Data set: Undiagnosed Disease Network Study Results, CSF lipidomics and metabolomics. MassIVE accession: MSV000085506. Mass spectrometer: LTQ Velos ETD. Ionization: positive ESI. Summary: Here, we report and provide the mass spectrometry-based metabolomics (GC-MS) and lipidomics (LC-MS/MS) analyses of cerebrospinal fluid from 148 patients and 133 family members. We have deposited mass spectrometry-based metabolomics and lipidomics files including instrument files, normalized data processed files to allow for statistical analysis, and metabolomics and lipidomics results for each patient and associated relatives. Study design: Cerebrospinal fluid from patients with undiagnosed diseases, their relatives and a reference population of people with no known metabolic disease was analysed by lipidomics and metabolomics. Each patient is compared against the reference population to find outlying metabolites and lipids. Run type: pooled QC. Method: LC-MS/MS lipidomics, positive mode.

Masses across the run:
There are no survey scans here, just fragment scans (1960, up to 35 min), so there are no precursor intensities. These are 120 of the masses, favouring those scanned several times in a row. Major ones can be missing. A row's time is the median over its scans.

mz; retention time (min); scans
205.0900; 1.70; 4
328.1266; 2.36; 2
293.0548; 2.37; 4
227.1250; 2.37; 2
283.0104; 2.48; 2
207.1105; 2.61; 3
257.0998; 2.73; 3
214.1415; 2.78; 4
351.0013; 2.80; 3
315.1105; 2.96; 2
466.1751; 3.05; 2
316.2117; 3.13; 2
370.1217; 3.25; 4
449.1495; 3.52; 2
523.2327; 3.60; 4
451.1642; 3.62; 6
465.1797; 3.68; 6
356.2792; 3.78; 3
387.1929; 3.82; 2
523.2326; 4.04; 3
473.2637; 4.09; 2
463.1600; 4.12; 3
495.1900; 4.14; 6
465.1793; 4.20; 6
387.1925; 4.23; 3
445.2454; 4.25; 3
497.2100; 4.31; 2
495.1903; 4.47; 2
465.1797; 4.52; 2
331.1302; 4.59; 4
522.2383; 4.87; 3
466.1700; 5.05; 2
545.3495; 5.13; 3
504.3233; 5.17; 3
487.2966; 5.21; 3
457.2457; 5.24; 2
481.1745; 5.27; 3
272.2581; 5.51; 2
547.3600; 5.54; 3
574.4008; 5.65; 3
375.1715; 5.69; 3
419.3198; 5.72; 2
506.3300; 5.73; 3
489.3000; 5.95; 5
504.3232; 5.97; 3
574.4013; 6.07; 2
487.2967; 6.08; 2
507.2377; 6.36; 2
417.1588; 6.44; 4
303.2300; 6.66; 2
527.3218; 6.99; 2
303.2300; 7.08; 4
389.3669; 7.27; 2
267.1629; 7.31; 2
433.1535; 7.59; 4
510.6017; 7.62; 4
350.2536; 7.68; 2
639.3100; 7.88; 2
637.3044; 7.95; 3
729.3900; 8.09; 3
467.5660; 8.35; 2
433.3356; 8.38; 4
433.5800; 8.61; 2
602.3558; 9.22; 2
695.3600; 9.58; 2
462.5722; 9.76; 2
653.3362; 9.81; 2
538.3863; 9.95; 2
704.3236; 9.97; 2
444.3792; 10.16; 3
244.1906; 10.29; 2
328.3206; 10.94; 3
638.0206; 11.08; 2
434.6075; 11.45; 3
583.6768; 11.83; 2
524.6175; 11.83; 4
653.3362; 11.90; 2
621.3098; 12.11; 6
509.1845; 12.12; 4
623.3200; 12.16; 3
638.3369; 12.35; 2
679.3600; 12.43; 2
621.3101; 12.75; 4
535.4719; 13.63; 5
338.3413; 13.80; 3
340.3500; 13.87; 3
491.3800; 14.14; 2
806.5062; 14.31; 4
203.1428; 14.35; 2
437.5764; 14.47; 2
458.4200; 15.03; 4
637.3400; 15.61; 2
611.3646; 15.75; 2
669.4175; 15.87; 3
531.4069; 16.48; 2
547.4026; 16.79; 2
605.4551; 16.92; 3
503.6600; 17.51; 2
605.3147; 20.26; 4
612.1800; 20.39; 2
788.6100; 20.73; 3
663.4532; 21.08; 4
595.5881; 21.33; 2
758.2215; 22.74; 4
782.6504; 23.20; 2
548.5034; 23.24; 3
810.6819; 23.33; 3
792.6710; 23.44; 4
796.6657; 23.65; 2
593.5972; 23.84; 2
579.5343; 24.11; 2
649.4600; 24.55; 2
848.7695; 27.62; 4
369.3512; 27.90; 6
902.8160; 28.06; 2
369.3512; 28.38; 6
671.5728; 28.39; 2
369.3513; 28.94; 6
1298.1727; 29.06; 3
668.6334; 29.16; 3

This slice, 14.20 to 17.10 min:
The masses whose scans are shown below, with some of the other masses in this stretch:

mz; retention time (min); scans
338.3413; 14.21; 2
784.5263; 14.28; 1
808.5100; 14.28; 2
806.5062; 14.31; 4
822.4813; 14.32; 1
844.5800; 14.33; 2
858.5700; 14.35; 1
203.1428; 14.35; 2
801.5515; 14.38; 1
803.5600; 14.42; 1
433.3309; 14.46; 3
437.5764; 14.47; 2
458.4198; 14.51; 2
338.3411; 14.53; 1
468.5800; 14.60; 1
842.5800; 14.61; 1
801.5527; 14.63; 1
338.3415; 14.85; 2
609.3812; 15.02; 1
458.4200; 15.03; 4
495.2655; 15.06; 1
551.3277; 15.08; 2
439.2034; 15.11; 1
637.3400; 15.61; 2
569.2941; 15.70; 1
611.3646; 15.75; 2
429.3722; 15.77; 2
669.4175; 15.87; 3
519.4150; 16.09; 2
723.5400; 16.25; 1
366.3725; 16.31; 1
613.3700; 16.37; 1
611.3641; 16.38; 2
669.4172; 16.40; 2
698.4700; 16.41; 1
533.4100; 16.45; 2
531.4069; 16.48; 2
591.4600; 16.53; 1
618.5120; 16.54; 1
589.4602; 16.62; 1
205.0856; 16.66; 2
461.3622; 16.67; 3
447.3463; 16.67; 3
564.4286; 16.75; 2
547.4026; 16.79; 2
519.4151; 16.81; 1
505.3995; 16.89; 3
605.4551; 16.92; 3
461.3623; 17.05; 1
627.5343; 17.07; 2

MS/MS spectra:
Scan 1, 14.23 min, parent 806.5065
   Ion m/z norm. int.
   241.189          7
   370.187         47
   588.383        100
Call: C48H69N3NaO6+; most likely C48H69N3O6 as [M+Na]+. No structure assigned. Estimated probability 0.75. Likely class: Benzene and substituted derivatives. A better scan would help confirm this.

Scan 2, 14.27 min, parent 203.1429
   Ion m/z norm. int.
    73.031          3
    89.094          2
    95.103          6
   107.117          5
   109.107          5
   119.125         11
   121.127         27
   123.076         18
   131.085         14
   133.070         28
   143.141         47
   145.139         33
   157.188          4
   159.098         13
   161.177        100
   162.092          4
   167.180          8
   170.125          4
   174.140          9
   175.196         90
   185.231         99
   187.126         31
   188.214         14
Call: Ion formula probably C14H19O+. A better scan would help confirm this. Much of the strong signal is not assigned to this ion.

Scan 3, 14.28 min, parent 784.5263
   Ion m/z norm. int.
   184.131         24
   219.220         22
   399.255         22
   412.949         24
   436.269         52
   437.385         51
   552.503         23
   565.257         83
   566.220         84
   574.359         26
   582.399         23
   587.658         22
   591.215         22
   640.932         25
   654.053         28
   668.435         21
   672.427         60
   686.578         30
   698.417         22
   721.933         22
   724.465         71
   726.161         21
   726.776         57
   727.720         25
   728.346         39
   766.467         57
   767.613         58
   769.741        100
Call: Elutes with scan 1, and together they fit one molecule, C48H69N3O6, as [M+Na]+ there and [M+H]+ here. That would make the ion C48H70N3O6+.

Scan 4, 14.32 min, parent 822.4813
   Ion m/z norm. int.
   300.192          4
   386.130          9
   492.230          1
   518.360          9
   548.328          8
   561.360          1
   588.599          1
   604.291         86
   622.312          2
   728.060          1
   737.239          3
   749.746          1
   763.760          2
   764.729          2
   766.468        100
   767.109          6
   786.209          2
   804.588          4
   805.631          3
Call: Comes out with scan 1, and the two masses fit one molecule, C48H69N3O6, as [M+Na]+ there and [M+K]+ here. [M+K]+ of C48H69N3O6; a weak lead is Irganox 3114, CC(C)(C)c1cc(Cn2c(=O)n(Cc3cc(C(C)(C)C)c(O)c(C(C)(C)C)c3)c(=O)n(Cc3cc(C(C)(C)C)c(O)c(C(C)(C)C)c3)c2=O)cc(C(C)(C)C)c1O or something close to it. This ion alone may not settle the call. Estimated probability 0.54.

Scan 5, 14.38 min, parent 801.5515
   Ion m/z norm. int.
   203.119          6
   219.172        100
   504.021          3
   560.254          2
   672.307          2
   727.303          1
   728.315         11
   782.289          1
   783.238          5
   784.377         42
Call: Comes out with scan 4, and the two masses fit one molecule, C48H69N3O6, as [M+K]+ there and [M+NH4]+ here. [M+NH4]+ of C48H69N3O6; best candidate, uncertain: Irganox 3114, CC(C)(C)c1cc(Cn2c(=O)n(Cc3cc(C(C)(C)C)c(O)c(C(C)(C)C)c3)c(=O)n(Cc3cc(C(C)(C)C)c(O)c(C(C)(C)C)c3)c2=O)cc(C(C)(C)C)c1O. Estimated probability 0.69.
Candidates for C48H69N3O6 [M+NH4]+, with the chance of each: Irganox 3114, CC(C)(C)c1cc(Cn2c(=O)n(Cc3cc(C(C)(C)C)c(O)c(C(C)(C)C)c3)c(=O)n(Cc3cc(C(C)(C)C)c(O)c(C(C)(C)C)c3)c2=O)cc(C(C)(C)C)c1O 0.69; something else 0.31

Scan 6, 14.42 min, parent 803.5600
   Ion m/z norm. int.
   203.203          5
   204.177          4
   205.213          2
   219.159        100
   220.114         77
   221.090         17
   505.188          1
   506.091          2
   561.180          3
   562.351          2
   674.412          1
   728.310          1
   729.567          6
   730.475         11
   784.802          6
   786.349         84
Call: Ion formula probably C48H73N4O6+. The selected precursor is its M+2 isotope peak.

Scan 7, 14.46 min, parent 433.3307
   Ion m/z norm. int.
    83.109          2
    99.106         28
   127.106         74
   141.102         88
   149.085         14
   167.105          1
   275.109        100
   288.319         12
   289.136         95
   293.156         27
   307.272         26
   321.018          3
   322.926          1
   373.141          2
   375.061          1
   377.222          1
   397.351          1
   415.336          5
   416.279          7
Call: Ion formula probably C27H45O4+. A better scan would help confirm this. Much of the strong signal is not assigned to this ion.

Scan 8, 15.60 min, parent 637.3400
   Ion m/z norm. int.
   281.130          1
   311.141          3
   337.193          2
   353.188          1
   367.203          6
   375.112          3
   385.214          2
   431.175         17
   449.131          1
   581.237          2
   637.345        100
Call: Candidate ion formulas, none certain: C34H55O7P2+, score 0.43.

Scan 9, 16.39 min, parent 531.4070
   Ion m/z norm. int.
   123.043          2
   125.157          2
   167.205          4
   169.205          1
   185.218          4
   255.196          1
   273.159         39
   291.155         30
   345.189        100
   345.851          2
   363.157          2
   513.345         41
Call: Ion formula probably C30H59O5S+. A better scan would help confirm this. Much of the strong signal is not assigned to this ion.

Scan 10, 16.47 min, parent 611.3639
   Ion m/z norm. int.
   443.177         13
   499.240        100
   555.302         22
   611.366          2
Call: Mass differences fit C4H8 to 555.302. Ion formula probably C40H52O3P+. Estimated probability 0.66. Likely class: Benzene and substituted derivatives.
Candidates for C40H51O3P [M+H]+, with the chance of each: CC(C)(C)c1ccc(OP(Oc2ccc(-c3ccccc3)cc2)Oc2ccc(C(C)(C)C)cc2C(C)(C)C)c(C(C)(C)C)c1 (in silico) 0.10; something else 0.90

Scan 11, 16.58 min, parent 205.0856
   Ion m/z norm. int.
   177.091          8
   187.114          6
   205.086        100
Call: Mass differences fit CO to 177.091. Ion formula probably C12H13O3+. A better scan would help confirm this. Estimated probability 0.85.
Candidates, with the chance of each: 7,8-dihydroxy-3,5,7-trimethyl-8H-isochromen-6-one, CC1=CC2=C(C)C(=O)C(C)(O)C(O)C2=CO1 as [M+H-H2O]+ 0.07; 1-(6-hydroxy-3,7-dimethyl-1-benzofuran-5-yl)ethanone, CC(=O)c1cc2c(C)coc2c(C)c1O as [M+H]+ 0.03; 2-prop-2-enyl-4-oxatricyclo[5.2.1.02,6]dec-8-ene-3,5-dione, C=CCC12C(=O)OC(=O)C1C1C=CC2C1 as [M+H]+ 0.03; something else 0.87

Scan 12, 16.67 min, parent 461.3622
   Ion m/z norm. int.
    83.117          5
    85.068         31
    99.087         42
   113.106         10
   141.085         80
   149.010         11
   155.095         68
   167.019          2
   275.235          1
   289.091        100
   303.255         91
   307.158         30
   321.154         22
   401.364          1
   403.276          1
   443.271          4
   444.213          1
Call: Composition C29H49O4+; not identified further. A better scan would help confirm this. Much of the strong signal is not assigned to this ion.

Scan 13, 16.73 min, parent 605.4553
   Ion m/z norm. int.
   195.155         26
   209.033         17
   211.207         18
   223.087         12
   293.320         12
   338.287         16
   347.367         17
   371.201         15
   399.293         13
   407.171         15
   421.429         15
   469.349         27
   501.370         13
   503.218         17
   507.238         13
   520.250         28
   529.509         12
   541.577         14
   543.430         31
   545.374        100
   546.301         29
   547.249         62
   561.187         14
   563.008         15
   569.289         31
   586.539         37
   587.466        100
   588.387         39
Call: Ion formula probably C40H61O4+. A better scan would help confirm this.

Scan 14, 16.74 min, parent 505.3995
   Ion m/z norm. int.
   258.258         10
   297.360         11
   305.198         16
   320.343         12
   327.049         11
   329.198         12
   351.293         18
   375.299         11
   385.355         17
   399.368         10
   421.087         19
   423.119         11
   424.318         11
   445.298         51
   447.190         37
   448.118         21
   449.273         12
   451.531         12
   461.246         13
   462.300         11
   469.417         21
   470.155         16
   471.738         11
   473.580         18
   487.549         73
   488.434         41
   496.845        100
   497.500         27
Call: Ion formula probably C30H53N2O4+. A better scan would help confirm this. Much of the strong signal is not assigned to this ion.

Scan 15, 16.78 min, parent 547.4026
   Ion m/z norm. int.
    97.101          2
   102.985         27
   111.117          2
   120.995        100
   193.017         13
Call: Ion formula probably C30H59O6S+. Estimated probability 0.88.

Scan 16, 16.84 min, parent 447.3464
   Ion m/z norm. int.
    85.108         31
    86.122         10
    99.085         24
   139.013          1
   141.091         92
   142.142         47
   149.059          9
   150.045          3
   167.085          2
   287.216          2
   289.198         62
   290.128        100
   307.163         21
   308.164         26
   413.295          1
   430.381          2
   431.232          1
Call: Assigned ions: 149.059 C9H9O2+, 141.091 C8H13O2+. Ion formula probably C28H47O4+. Much of the strong signal is not assigned to this ion.

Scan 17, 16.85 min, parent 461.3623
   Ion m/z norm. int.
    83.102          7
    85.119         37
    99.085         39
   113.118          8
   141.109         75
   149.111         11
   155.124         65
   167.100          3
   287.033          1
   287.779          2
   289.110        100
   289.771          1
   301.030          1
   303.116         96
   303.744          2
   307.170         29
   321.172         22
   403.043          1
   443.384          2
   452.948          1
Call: Composition C29H49O4+; not identified further. A better scan would help confirm this. Much of the strong signal is not assigned to this ion.

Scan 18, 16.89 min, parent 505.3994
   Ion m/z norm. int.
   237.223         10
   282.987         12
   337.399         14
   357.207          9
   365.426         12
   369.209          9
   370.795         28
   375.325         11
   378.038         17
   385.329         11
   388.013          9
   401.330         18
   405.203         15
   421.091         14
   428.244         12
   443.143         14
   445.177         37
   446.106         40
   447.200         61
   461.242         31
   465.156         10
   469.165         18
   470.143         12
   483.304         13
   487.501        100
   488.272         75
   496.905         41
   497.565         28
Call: Ion formula probably C30H53N2O4+. A better scan would help confirm this. Much of the strong signal is not assigned to this ion.

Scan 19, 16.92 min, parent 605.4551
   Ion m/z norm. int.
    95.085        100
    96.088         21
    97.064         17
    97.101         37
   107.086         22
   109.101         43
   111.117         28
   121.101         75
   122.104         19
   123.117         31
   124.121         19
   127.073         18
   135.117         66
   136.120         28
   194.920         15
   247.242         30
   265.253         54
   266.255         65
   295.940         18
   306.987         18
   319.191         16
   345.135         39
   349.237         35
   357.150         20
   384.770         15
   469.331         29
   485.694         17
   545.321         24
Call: Ion formula probably C40H61O4+. A better scan would help confirm this. Estimated probability 0.80.

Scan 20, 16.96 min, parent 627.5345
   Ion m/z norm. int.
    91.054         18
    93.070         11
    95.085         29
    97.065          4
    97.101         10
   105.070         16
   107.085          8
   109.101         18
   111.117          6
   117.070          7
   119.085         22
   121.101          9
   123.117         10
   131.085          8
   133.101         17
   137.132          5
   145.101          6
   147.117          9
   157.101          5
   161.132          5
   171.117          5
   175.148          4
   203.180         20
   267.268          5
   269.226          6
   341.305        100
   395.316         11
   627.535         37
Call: Ion formula probably C41H71O4+.

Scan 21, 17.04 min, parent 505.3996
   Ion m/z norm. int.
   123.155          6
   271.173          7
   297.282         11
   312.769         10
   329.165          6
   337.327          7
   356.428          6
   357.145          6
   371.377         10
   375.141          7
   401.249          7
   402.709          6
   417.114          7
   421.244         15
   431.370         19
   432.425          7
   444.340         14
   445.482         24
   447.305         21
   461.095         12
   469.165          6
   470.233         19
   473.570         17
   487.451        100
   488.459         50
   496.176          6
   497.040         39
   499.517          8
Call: Ion formula probably C30H53N2O4+. A better scan would help confirm this. Much of the strong signal is not assigned to this ion.

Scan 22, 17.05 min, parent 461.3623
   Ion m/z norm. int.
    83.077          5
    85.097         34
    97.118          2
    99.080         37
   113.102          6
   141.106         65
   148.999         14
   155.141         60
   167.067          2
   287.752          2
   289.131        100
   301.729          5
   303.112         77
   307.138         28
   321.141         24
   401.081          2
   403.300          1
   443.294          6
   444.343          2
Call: Ion formula probably C29H49O4+. A better scan would help confirm this. Much of the strong signal is not assigned to this ion.

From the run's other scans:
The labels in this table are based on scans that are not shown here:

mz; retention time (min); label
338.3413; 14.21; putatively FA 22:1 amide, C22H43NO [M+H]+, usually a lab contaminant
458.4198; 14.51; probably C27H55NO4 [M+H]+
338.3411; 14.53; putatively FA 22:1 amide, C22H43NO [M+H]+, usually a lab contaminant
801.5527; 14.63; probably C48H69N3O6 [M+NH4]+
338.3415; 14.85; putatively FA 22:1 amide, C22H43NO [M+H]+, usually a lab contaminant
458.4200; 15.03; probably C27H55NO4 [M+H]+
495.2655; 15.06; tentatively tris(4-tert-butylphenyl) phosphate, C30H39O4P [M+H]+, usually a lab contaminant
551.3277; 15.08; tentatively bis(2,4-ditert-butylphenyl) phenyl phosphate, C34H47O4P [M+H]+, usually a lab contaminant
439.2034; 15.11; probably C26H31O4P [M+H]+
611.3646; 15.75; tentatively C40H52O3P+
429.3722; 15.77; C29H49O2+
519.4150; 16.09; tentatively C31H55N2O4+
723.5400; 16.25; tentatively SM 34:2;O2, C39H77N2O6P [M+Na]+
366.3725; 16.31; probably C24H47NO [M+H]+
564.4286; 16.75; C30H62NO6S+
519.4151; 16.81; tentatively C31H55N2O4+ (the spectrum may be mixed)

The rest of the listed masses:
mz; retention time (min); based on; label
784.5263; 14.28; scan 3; tentatively C48H70N3O6+
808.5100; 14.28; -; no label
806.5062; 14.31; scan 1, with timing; probably [M+Na]+ of the molecule that gives 801.5515 (tentatively Irganox 3114), usually a lab contaminant
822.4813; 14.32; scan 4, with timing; probably [M+K]+ of the molecule that gives 801.5515 (tentatively Irganox 3114), usually a lab contaminant
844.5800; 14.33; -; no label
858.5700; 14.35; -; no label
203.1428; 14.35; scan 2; tentatively C14H19O+ (the spectrum may be mixed)
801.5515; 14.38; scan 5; tentatively Irganox 3114, C48H69N3O6 [M+NH4]+, usually a lab contaminant
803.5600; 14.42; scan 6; perhaps an isotope peak of C48H73N4O6+
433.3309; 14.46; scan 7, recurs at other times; tentatively C27H45O4+ (the spectrum may be mixed) (perhaps background, or a peak's tail)
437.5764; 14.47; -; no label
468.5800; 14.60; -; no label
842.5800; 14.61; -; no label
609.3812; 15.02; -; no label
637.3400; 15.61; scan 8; no label
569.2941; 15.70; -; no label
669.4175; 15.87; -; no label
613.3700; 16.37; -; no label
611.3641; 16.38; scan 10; tentatively C40H52O3P+
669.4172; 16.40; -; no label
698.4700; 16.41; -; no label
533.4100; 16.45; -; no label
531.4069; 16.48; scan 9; tentatively C30H59O5S+ (the spectrum may be mixed)
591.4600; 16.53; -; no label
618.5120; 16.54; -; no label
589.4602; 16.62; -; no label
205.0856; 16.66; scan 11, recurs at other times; tentatively C12H13O3+ (perhaps background, or a peak's tail)
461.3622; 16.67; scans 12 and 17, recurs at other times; probably C29H49O4+ (the spectrum may be mixed) (perhaps background, or a peak's tail)
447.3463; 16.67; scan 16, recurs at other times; tentatively C28H47O4+ (the spectrum may be mixed) (perhaps background, or a peak's tail)
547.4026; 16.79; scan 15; tentatively C30H59O6S+
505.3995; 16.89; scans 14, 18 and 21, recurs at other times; tentatively C30H53N2O4+ (the spectrum may be mixed) (perhaps background, or a peak's tail)
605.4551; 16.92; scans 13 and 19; tentatively C40H61O4+
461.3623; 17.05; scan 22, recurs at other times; tentatively C29H49O4+ (the spectrum may be mixed) (perhaps background, or a peak's tail)
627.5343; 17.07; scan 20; tentatively C41H71O4+

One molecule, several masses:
- At 14.38 min, 3 masses probably come from one molecule, tentatively Irganox 3114 (C48H69N3O6), usually a lab contaminant: 801.5515 [M+NH4]+, 806.5062 [M+Na]+ and 822.4813 [M+K]+.